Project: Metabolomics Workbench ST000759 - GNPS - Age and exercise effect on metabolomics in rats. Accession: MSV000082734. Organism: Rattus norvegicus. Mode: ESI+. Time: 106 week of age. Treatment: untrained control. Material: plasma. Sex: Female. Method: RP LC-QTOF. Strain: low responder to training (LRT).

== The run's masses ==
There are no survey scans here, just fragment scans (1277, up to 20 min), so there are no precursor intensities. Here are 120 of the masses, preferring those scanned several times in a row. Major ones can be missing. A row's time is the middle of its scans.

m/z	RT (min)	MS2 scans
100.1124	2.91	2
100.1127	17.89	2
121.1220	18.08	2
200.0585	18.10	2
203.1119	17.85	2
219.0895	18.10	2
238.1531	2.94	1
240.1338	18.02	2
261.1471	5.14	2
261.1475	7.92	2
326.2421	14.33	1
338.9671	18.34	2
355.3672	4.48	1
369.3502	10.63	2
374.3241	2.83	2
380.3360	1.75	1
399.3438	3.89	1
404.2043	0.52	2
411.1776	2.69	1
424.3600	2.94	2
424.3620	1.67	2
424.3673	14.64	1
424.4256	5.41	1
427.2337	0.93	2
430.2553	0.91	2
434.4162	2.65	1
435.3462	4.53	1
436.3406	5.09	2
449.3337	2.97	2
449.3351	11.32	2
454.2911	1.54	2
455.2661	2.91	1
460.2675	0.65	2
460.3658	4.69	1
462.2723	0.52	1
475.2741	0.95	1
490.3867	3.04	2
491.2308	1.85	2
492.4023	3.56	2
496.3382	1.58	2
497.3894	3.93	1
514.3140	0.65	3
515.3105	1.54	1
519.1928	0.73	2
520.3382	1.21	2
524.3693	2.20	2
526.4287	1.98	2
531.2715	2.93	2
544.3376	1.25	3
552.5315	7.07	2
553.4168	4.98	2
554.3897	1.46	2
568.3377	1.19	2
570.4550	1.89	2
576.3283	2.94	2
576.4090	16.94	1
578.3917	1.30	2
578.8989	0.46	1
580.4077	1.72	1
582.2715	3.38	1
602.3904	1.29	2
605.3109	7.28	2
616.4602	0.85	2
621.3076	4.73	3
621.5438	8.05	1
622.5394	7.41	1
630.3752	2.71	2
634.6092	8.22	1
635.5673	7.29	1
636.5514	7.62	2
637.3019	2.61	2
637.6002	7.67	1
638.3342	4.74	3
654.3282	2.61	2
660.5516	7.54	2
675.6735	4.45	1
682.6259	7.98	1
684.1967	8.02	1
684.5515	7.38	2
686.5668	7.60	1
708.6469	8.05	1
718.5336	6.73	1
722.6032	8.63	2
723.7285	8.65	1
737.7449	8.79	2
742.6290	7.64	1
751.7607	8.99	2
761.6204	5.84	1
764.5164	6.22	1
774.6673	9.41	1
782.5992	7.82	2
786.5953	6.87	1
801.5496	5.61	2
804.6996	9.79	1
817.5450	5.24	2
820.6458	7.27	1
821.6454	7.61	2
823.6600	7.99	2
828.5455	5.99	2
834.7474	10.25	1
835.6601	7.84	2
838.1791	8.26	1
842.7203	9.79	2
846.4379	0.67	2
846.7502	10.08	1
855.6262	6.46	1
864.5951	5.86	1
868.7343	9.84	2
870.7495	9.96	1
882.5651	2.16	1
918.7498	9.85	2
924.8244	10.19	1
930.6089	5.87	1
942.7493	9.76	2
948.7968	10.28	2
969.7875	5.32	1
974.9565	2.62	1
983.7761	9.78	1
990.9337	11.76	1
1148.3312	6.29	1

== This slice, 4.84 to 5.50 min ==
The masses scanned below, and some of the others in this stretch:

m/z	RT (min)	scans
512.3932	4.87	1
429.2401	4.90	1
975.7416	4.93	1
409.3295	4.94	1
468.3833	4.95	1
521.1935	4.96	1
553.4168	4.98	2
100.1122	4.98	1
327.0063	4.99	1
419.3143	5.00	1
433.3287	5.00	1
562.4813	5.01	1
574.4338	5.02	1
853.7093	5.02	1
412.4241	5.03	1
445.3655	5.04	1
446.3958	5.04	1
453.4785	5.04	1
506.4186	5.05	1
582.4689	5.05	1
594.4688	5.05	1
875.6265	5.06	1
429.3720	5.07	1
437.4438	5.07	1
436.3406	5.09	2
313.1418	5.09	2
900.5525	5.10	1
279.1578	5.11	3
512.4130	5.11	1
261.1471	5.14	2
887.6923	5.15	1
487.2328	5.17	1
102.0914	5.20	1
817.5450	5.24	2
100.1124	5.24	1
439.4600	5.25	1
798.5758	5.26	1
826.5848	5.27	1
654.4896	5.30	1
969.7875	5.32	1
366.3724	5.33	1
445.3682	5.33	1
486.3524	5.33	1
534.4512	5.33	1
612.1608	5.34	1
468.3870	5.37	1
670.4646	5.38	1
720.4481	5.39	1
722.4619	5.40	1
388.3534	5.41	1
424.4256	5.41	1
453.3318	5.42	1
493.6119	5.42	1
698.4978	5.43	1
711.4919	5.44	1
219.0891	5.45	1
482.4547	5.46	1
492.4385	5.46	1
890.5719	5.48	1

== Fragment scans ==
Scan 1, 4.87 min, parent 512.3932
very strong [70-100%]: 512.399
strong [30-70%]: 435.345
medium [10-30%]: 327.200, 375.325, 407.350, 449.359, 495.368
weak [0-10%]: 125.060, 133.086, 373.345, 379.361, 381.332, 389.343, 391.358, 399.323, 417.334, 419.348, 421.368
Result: Ion formula probably C29H54NO6+.
Peak assignments:
- 512.399 = precursor
- 495.368 = C29H51O6+ (loss of NH3)
- 435.345 = C27H47O4+ (loss of C2H7NO2)
- 421.368 = C27H49O3+ (loss of C2H5NO3)
- 417.334 = C27H45O3+
- 407.350 = C26H47O3+
- 391.358 = C26H47O2+
- 389.343 = C26H45O2+
- 375.325 = C25H43O2+
- 373.345 = C26H45O+
- 125.060 = C7H9O2+

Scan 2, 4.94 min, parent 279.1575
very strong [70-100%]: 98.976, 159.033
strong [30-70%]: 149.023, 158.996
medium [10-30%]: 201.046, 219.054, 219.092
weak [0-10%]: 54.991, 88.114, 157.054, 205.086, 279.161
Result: Ion formula probably C16H23O4+. Possibly formed in the source. Some main peaks are unassigned, so the spectrum may be mixed.

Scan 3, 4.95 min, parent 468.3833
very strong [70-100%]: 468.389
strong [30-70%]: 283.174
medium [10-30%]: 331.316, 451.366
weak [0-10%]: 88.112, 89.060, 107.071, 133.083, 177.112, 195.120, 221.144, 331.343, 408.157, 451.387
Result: Ion formula probably C24H54NO7+. A better scan would help confirm this.
Peak assignments:
- 468.389 = precursor
- 451.366 = C24H51O7+ (loss of NH3)
- 283.174 = C12H27O7+
- 107.071 = C4H11O3+
Ranked candidates for C24H50O7 [M+NH4]+:
- Hexaethylene glycol monododecyl ether, CCCCCCCCCCCCOCCOCCOCCOCCOCCOCCO 0.28
- CCCCCCCCCCC(C)OCCOCCOCCOCCOCCOCCO (in silico) 0.03
- other 0.69

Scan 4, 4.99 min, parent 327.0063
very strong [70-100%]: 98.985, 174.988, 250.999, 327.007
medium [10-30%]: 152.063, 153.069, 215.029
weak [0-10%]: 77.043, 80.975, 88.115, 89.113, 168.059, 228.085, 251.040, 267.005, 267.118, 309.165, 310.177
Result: Ion formula C9H19Cl3O4P+; adduct and structure open. A better scan would help confirm this.

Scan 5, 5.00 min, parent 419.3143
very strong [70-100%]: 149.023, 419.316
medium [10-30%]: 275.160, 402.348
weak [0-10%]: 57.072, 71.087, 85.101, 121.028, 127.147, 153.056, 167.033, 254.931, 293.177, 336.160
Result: Ion formula C26H43O4+; adduct and structure open. A better scan would help confirm this.
Peak assignments:
- 419.316 = precursor
- 293.177 = C17H25O4+
- 149.023 = C8H5O3+
- 85.101 = C6H13+
Ranked candidates for C26H42O4 [M+H]+:
- Diisononyl phthalate, CC(C)CCCCCCOC(=O)c1ccccc1C(=O)OCCCCCCC(C)C 0.11
- bis(4,5-dimethylheptyl) benzene-1,2-dicarboxylate, CCC(C)C(C)CCCOC(=O)c1ccccc1C(=O)OCCCC(C)C(C)CC 0.06
- CC(C)CCCCCCOC(=O)c1ccccc1C(=O)OCCC(C)CC(C)(C)C 0.05
- CCCCC(C)CCCOC(=O)c1ccccc1C(=O)OCCCCCCC(C)C 0.05
- Octyl decyl phthalate, CCCCCCCCCCOC(=O)c1ccccc1C(=O)OCCCCCCCC 0.04
- other 0.69

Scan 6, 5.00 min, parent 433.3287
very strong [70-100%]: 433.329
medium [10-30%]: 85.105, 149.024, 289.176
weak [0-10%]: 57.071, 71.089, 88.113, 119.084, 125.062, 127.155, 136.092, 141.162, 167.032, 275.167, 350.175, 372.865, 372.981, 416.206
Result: Ion formula C27H45O4+; adduct and structure open. A better scan would help confirm this.

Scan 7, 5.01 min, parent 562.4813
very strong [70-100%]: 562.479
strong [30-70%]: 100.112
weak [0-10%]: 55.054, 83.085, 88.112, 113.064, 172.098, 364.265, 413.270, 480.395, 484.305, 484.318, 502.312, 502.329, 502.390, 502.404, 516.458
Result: Low-mass fragments fit 100.112 C6H14N+, 88.112 C5H14N+, 83.085 C6H11+. Candidate ion formulas, none certain: C35H64NO4+ 0.43. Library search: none.

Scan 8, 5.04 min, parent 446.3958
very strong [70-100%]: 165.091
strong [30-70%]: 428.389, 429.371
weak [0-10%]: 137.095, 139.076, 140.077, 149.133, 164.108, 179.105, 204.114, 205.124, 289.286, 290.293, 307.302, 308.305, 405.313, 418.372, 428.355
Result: Ion formula probably C29H52NO2+. Another ion of the same compound would help confirm this.
Peak assignments:
- 429.371 = C29H49O2+ (loss of NH3)
- 428.389 = C29H50NO+ (loss of H2O)
- 165.091 = C10H13O2+
- 139.076 = C8H11O2+

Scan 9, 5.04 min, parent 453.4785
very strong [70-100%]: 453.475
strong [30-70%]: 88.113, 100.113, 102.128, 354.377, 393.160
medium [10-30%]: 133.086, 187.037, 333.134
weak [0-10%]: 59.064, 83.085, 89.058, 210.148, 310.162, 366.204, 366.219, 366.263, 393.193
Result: Low-mass fragments fit 102.128 C6H16N+, 100.113 C6H14N+, 88.113 C5H14N+, 83.085 C6H11+. Formula: undetermined. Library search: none.

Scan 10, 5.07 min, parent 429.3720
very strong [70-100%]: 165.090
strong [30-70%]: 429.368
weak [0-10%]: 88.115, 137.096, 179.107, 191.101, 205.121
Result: Candidate ion formulas, none certain: C29H49O2+ 0.67. Assuming C29H49O2+: assigned product ions: 205.121 C13H17O2+, 165.090 C10H13O2+, 137.096 C9H13O+. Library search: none.

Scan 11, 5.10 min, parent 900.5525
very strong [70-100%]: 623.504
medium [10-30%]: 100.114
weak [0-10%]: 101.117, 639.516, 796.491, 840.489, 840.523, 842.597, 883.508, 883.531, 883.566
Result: Ion formula probably C47H83NO13P+.
Peak assignments:
- 883.531 = C47H80O13P+ (loss of NH3)

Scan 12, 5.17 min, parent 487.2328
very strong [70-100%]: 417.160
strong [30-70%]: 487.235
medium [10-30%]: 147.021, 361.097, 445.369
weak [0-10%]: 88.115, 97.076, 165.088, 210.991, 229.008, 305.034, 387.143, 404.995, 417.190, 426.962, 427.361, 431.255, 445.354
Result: Ion C24H41O6P2+, likely [M+H]+ of C24H40O6P2; structure open. A better scan would help confirm this.
Peak assignments:
- 487.235 = precursor
- 417.160 = C19H31O6P2+ (loss of C5H10)
- 361.097 = C15H23O6P2+
- 305.034 = C11H15O6P2+
- 147.021 = C5H8O3P+
Ranked candidates for C24H40O6P2 [M+H]+:
- CC(C)(C)COP1OCC2(CO1)COP(Oc1ccc(C(C)(C)C)cc1C(C)(C)C)OC2 (in silico) 0.13
- other 0.87

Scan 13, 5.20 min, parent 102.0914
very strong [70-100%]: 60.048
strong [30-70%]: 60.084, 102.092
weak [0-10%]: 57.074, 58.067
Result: Ion formula probably C5H12NO+.

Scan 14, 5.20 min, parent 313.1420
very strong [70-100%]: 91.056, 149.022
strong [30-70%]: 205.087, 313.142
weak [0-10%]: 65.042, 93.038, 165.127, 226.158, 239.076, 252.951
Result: [M+H]+ of C19H20O4; probably Benzyl butyl phthalate, CCCCOC(=O)c1ccccc1C(=O)OCc1ccccc1 or a near isomer. A better scan would help confirm this.
Peak assignments:
- 313.142 = precursor
- 205.087 = C12H13O3+
- 149.022 = C8H5O3+

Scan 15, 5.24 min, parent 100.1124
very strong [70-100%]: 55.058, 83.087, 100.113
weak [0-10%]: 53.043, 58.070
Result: Ion formula C6H14N+; adduct and structure open.

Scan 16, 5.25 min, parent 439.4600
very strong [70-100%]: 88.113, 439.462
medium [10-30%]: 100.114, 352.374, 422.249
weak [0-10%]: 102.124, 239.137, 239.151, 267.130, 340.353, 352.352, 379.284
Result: Ion formula C28H59N2O+; adduct and structure open. A better scan would help confirm this.
Peak assignments:
- 439.462 = precursor
- 88.113 = C5H14N+

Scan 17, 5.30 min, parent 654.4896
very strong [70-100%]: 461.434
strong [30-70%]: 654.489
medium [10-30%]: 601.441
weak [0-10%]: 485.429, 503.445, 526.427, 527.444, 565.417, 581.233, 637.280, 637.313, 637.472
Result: Ion C37H68NO8+, likely [M+NH4]+ of C37H64O8; structure open.
Peak assignments:
- 654.489 = precursor
- 637.472 = C37H65O8+ (loss of NH3)
- 461.434 = C31H57O2+

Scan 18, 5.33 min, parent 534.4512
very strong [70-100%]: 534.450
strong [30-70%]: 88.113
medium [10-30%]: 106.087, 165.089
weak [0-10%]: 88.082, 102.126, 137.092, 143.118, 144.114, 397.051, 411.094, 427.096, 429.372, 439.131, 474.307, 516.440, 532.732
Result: Candidate ion formulas, none certain: C33H60NO4+ 0.51. Top candidate: [M+H]+ of C33H59NO4. Assuming C33H60NO4+: assigned product ions: 429.372 C29H49O2+, 106.087 C4H12NO2+, 88.113 C5H14N+. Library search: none.

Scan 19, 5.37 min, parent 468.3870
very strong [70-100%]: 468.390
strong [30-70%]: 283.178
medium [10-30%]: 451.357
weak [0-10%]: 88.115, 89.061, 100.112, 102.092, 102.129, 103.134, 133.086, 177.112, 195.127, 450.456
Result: Ion formula probably C24H54NO7+. The call may need more than this one scan.

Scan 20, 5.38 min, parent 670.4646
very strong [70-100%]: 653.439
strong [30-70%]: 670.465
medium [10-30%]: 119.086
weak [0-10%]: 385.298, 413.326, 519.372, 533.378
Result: Ion C40H64NO7+, likely [M+NH4]+ of C40H60O7; structure open.
Peak assignments:
- 670.465 = precursor
- 653.439 = C40H61O7+ (loss of NH3)
- 119.086 = C9H11+

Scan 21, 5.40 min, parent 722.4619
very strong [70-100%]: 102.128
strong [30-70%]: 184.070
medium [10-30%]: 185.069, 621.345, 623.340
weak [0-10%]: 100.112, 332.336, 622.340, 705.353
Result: Low-mass fragments fit 102.128 C6H16N+, 100.112 C6H14N+. Formula: undetermined. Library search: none.

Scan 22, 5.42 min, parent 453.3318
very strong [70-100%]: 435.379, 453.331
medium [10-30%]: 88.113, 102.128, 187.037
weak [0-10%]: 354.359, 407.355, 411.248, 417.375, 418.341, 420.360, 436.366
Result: Low-mass fragments fit 102.128 C6H16N+, 88.113 C5H14N+. Formula: undetermined. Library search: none.

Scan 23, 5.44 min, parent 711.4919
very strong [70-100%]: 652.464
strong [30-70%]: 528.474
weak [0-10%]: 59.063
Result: Ion formula probably C42H67N2O7+. Another ion of the same compound would help confirm this.

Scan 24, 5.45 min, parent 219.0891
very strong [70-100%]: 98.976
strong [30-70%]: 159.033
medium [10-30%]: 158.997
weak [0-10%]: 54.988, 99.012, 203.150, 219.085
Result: Likely metal adduct ion.

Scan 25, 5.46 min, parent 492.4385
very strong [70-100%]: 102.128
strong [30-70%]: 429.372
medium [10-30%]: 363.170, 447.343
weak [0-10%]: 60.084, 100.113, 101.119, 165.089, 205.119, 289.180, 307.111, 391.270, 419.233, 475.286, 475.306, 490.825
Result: Ion formula probably C31H58NO3+.
Peak assignments:
- 429.372 = C29H49O2+

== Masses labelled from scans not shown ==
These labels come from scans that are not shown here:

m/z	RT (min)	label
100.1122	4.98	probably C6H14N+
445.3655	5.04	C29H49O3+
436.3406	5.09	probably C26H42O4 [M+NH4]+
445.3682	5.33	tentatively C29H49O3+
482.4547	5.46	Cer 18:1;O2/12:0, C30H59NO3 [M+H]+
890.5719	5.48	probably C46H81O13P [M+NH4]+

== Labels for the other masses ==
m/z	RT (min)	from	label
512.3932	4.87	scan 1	tentatively C29H54NO6+
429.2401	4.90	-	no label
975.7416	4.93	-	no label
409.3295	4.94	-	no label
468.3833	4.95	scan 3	tentatively C24H54NO7+
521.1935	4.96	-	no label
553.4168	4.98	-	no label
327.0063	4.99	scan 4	probably C9H19Cl3O4P+
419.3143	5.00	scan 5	probably C26H43O4+
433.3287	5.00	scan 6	probably C27H45O4+
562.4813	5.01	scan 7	no label
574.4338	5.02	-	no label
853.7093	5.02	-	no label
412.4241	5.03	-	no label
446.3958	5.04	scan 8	tentatively C29H52NO2+
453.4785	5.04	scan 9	no label
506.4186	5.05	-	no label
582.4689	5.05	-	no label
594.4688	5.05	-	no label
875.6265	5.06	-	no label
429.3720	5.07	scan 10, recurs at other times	no label (perhaps background, or a peak's tail)
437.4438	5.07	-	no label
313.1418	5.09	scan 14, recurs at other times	likely Benzyl butyl phthalate or an isomer, C19H20O4 [M+H]+, usually a lab contaminant (perhaps background, or a peak's tail)
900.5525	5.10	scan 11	tentatively C47H83NO13P+
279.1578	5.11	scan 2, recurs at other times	tentatively C16H23O4+ (the spectrum may be mixed) (perhaps background, or a peak's tail)
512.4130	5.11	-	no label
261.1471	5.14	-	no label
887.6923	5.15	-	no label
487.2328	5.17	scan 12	probably C24H40O6P2 [M+H]+
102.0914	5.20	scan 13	tentatively C5H12NO+
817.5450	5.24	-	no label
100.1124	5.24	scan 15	probably C6H14N+
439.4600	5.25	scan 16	probably C28H59N2O+
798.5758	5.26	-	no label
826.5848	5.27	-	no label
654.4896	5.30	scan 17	probably C37H64O8 [M+NH4]+
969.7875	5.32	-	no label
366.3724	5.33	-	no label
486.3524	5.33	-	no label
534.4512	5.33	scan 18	no label
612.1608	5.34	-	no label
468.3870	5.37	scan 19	tentatively C24H54NO7+
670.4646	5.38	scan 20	probably C40H60O7 [M+NH4]+
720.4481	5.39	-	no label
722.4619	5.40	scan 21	no label
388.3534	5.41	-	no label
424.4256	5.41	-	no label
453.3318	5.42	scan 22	no label
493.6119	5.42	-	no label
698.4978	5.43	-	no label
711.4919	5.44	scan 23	tentatively C42H67N2O7+
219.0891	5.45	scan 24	probably a metal adduct ion
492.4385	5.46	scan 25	tentatively C31H58NO3+